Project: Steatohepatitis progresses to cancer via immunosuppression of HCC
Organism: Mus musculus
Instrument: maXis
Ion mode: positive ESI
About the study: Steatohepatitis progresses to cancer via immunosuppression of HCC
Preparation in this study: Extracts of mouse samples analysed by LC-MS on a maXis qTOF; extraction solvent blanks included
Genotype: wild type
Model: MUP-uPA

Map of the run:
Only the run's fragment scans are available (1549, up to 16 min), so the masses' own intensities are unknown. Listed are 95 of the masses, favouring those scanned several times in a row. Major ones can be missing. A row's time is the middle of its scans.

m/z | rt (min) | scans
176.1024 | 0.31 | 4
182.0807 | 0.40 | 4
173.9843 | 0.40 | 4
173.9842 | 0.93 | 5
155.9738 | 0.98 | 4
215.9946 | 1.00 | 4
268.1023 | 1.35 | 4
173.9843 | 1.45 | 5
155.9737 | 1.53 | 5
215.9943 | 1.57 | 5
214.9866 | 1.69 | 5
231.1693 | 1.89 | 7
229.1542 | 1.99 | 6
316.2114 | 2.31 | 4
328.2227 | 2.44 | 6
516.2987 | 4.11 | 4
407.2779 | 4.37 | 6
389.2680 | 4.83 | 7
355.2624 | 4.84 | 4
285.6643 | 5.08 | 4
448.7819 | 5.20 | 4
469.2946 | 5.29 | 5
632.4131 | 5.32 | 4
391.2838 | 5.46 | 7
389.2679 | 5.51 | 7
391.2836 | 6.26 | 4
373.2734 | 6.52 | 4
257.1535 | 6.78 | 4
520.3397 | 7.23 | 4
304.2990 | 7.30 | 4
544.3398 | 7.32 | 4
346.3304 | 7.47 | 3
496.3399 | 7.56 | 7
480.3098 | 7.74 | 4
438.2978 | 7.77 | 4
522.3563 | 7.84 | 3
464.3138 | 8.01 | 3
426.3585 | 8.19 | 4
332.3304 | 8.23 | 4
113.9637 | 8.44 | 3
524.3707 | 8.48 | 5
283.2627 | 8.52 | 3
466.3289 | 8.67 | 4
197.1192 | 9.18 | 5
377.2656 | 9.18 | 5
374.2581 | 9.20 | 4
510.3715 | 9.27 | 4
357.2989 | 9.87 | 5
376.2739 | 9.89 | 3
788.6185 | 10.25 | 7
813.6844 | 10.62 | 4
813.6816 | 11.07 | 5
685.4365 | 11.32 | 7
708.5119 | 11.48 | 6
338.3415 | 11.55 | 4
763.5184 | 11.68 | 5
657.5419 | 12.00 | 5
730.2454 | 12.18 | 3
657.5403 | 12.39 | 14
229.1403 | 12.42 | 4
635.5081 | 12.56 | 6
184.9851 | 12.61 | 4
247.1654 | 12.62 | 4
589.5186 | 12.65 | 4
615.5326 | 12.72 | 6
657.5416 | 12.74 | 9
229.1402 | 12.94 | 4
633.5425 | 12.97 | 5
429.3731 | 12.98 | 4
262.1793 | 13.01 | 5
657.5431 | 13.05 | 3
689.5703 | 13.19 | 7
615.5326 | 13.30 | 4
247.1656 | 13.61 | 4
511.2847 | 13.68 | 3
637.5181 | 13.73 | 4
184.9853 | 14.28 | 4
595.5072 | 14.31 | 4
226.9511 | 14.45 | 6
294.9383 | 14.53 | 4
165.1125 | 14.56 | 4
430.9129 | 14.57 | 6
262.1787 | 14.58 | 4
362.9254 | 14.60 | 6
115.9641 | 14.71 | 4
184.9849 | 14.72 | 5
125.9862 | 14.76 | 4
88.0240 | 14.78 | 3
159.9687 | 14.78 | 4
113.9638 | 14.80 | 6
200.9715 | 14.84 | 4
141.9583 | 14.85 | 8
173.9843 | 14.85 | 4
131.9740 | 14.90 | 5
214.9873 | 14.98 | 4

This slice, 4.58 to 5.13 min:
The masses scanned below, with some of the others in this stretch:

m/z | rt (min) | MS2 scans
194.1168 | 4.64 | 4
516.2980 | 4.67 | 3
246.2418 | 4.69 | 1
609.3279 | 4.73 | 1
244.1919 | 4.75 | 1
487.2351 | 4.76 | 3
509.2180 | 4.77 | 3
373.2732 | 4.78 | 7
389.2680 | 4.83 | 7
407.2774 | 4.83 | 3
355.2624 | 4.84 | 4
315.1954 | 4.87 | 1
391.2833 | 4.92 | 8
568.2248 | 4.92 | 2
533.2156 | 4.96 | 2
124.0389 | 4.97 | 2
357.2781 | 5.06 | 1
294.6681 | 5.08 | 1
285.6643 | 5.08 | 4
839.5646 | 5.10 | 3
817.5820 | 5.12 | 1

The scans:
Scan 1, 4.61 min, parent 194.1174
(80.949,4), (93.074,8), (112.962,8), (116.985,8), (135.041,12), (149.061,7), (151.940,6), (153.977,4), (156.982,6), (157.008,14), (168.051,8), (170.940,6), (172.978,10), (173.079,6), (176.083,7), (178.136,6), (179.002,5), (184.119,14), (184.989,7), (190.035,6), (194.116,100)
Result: Best ion formula, uncertain: C11H16NO2+.

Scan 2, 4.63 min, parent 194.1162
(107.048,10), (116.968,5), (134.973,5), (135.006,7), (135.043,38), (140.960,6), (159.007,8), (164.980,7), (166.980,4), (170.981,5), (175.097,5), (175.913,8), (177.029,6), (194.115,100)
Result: Composition C11H16NO2+; not identified further. This scan alone may not settle the call.

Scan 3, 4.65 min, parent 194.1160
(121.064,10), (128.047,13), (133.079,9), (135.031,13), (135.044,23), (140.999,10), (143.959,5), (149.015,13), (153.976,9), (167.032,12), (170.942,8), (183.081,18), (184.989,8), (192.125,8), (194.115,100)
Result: Best ion formula, uncertain: C11H16NO2+. This scan alone may not settle the call.

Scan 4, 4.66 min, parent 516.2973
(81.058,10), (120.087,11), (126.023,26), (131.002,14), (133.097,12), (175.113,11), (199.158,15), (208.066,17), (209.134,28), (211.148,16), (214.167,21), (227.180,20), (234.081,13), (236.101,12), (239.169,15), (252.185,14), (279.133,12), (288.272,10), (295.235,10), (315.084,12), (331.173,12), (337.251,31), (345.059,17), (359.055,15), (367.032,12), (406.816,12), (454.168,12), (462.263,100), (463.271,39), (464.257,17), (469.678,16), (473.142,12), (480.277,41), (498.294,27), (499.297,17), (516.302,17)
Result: [M+H]+ of C26H45NO7S; probably Taurocholic acid, CC(CCC(=O)NCCS(=O)(=O)O)C1CCC2C3C(O)CC4CC(O)CCC4(C)C3CC(O)C12C or a near isomer.
Fragment ions:
  126.023: C2H8NO3S+
  211.148: C16H19+
  234.081: C9H16NO4S+
  288.272: C17H38NS+
  331.173: C16H27O7+
  337.251: C24H33O+
  463.271: C23H43O7S+
  480.277: C26H42NO5S+
  516.302: precursor
Chance of each structure for C26H45NO7S [M+H]+:
  Taurocholic acid, CC(CCC(=O)NCCS(=O)(=O)O)C1CCC2C3C(O)CC4CC(O)CCC4(C)C3CC(O)C12C 27%
  taurohyocholic acid, CC(CCC(=O)NCCS(=O)(=O)O)C1CCC2C3C(O)C(O)C4CC(O)CCC4(C)C3CCC12C 9%
  CC(CCC(=O)NCCS(=O)(=O)O)C1CCC2C3(O)CCC4CC(O)CCC4(C)C3CC(O)C12C 7%
  other 57%

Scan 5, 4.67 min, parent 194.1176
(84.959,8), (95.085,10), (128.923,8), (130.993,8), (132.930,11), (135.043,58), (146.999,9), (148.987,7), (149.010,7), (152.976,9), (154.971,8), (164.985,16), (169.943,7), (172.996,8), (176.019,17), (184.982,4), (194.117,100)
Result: Best ion formula, uncertain: C11H16NO2+.

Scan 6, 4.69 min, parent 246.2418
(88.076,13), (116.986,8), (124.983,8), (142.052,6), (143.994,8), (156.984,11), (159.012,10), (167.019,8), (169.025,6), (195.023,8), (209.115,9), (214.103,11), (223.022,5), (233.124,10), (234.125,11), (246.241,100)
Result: Composition C14H32NO2+; not identified further. This scan alone may not settle the call.

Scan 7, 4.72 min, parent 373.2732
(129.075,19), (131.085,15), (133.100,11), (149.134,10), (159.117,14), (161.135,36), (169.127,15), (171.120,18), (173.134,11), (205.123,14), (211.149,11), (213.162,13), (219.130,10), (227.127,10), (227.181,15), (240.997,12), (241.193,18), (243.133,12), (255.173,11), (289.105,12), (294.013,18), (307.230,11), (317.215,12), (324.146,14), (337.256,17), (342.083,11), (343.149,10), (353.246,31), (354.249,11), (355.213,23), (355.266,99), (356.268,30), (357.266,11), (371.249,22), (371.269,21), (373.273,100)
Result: Composition C24H37O3+; not identified further.

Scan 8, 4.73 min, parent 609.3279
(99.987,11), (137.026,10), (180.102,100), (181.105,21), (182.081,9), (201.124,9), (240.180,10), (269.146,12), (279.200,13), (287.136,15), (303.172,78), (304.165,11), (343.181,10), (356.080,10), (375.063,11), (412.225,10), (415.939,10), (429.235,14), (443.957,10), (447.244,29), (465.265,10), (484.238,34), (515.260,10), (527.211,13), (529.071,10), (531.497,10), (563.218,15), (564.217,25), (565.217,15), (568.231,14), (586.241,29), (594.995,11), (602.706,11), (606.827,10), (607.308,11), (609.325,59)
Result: Ion C33H45N4O7+, likely [M+H]+ of C33H44N4O7; structure open. Class: Tetrapyrroles and derivatives. This scan alone may not settle the call.
Fragment ions:
  180.102: C10H14NO2+
  182.081: C9H12NO3+
  201.124: C9H17N2O3+
  269.146: C8H21N4O6+
  279.200: C11H27N4O4+
  287.136: C11H19N4O5+
  304.165: C16H22N3O3+
  343.181: C23H23N2O+
  515.260: C30H35N4O4+
  609.325: precursor
Chance of each structure for C33H44N4O7 [M+H]+:
  CCC1=C(C)C(Cc2[nH]c(Cc3[nH]c(CC4NC(=O)C(C)=C4CCO)c(C)c3CCC(=O)O)c(CCC(=O)O)c2C)NC1=O 25%
  CC=C1C(=O)NC(Cc2[nH]c(Cc3[nH]c(=CC4NC(=O)C(C)C4CC)c(=CO)c3CCC(=O)O)c(CCC(=O)O)c2C)C1C 3%
  CCC1C(=O)NC(Cc2[nH]c(Cc3[nH]c(C=C4NC(=O)C(C)C4CC)c(C)c3CCC(=O)O)c(CCC(=O)O)c2C)C1=CO 3%
  other 69%

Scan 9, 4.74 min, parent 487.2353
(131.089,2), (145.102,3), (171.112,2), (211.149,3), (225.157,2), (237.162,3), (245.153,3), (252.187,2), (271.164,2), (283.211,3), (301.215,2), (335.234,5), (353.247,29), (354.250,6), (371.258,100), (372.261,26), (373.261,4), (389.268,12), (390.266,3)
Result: Ion C24H39O8S+, likely [M+H]+ of C24H38O8S; structure open.
Fragment ions:
  353.247: C21H37O2S+
  371.258: C21H39O3S+
  389.268: C24H37O4+
Chance of each structure for C24H38O8S [M+H]+:
  CC(CCC(=O)O)C1CCC2C3C(OS(=O)(=O)O)CC4CC(=O)CCC4(C)C3CC(O)C12C 32%
  CC(CCC(=O)O)C1CCC2C3C(O)CC4CC(=O)CCC4(C)C3CC(OS(=O)(=O)O)C12C (in silico) 4%
  CC(CCC(=O)O)C1CCC2C3C(O)C=C4CC(OS(=O)(=O)O)CCC4(C)C3CC(O)C12C (in silico) 3%
  other 61%

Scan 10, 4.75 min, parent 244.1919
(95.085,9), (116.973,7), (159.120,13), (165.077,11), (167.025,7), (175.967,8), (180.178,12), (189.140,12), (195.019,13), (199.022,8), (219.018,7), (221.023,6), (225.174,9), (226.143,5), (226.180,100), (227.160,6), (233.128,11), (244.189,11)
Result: Ion C13H26NO3+, likely [M+H]+ of C13H25NO3; structure open.
Fragment ions:
  95.085: C7H11+
  226.180: C13H24NO2+
  244.189: precursor
Chance of each structure for C13H25NO3 [M+H]+:
  N-Undecanoylglycine, CCCCCCCCCCC(=O)NCC(=O)O 36%
  other 64%

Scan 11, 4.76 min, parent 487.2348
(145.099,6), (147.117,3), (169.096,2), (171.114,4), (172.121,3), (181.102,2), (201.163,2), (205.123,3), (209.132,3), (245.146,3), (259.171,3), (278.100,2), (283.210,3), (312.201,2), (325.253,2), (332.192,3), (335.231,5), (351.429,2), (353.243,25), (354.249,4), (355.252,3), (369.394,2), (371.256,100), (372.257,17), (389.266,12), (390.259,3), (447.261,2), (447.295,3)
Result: Best ion formula, uncertain: C24H39O8S+. This scan alone may not settle the call. Much of the strong signal is not assigned to this ion.

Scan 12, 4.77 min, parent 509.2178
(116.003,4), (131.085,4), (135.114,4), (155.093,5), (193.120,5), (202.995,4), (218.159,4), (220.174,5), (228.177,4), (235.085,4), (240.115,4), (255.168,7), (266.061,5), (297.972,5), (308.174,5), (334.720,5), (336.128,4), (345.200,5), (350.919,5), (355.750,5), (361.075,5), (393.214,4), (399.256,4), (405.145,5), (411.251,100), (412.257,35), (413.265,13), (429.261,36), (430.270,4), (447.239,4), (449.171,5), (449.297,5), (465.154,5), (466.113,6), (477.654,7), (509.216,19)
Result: Elutes with scan 9, and together they fit one molecule, C24H38O8S, as [M+H]+ there and [M+Na]+ here. The ion is then C24H38NaO8S+.
Fragment ions:
  131.085: C10H11+
  345.200: C19H30NaO4+
  411.251: C24H36NaO4+
  413.265: C24H38NaO4+
  429.261: C24H38NaO5+
  465.154: C21H30NaO8S+
  509.216: precursor
Chance of each structure for C24H38O8S [M+Na]+:
  CC(CCC(=O)O)C1CCC2C3C(O)CC4CC(OS(=O)(=O)O)CCC4(C)C3CC(=O)C12C (in silico) 5%
  CC(CCC(=O)O)C1CCC2C3C(=O)CC4CC(OS(=O)(=O)O)CCC4(C)C3CC(O)C12C (in silico) 5%
  CC(CCC(=O)O)C1CCC2C3C(OS(=O)(=O)O)CC4CC(=O)CCC4(C)C3CC(O)C12C 3%
  other 87%

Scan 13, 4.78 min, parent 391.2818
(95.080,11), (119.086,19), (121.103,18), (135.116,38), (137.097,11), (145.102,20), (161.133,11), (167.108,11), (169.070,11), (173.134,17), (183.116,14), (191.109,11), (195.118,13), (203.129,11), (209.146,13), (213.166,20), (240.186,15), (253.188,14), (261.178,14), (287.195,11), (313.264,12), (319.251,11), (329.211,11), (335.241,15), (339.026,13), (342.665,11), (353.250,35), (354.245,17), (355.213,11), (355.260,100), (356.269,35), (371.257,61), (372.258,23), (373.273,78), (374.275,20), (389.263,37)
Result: Best ion formula, uncertain: C24H39O4+.

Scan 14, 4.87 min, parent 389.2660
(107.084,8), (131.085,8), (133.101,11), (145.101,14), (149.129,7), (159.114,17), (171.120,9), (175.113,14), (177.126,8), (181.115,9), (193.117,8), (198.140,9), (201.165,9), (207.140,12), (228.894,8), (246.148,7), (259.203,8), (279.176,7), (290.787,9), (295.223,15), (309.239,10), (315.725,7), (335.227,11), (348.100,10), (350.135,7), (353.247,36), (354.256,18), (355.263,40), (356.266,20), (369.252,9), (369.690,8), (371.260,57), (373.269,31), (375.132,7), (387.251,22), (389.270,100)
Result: Composition C24H37O4+; not identified further. This scan alone may not settle the call.

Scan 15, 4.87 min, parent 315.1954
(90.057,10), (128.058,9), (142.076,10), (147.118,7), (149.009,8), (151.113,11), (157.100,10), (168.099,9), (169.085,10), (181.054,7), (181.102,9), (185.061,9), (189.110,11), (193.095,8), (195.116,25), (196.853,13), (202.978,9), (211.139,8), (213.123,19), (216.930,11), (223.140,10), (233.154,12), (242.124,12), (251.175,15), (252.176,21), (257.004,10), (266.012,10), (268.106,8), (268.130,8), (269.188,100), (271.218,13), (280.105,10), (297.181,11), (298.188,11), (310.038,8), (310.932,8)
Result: Ion C20H27O3+, likely [M+H]+ of C20H26O3; structure open.

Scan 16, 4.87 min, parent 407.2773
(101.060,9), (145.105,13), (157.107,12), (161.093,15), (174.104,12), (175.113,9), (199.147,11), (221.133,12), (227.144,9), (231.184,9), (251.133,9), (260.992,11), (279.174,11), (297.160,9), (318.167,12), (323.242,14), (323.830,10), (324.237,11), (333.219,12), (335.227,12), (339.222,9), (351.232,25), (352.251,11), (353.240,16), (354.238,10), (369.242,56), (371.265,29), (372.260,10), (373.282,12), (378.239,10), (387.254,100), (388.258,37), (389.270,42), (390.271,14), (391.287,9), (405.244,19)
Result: Best ion formula, uncertain: C24H39O5+.

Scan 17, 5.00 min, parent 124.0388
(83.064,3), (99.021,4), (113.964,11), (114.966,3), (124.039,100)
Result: Best ion formula, uncertain: C6H6NO2+.

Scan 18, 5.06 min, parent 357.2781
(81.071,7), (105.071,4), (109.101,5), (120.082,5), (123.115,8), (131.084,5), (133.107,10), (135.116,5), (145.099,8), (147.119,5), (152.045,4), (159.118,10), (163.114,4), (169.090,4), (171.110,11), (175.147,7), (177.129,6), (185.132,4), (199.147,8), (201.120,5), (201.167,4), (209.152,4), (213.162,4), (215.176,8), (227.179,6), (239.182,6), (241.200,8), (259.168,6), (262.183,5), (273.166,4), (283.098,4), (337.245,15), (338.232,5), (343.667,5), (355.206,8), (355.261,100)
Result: Composition C24H37O2+; not identified further. This scan alone may not settle the call.

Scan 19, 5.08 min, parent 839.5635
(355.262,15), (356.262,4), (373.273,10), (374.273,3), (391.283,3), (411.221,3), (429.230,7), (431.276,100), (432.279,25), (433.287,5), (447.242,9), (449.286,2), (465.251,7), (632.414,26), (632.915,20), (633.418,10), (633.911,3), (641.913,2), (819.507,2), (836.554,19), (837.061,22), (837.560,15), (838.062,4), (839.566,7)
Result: Composition C48H80NaO10+; not identified further.

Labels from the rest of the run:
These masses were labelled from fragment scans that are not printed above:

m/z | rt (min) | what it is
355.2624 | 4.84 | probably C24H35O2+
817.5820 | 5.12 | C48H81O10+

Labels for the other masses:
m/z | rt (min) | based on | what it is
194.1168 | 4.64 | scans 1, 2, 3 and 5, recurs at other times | tentatively C11H16NO2+ (perhaps background, or a peak's tail)
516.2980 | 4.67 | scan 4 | likely Taurocholic acid or an isomer, C26H45NO7S [M+H]+
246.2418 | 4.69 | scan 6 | probably C14H32NO2+
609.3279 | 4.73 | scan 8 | probably C33H44N4O7 [M+H]+
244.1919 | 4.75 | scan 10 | probably C13H25NO3 [M+H]+
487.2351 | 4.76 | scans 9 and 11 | probably C24H38O8S [M+H]+
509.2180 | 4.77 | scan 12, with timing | probably [M+Na]+ of the molecule that gives 487.2351 (C24H38O8S)
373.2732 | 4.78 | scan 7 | probably C24H37O3+
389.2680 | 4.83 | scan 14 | probably C24H37O4+
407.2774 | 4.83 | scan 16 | tentatively C24H39O5+
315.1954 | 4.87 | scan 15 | probably C20H26O3 [M+H]+
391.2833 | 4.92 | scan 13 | tentatively C24H39O4+
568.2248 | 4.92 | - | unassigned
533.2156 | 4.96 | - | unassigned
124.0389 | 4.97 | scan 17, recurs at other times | tentatively C6H6NO2+ (perhaps background, or a peak's tail)
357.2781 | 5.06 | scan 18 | probably C24H37O2+
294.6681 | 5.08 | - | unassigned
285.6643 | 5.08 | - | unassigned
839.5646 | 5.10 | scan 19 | probably C48H80NaO10+

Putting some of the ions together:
- At 4.76 min, 2 masses probably come from one molecule, C24H38O8S: 487.2351 [M+H]+ and 509.2180 [M+Na]+.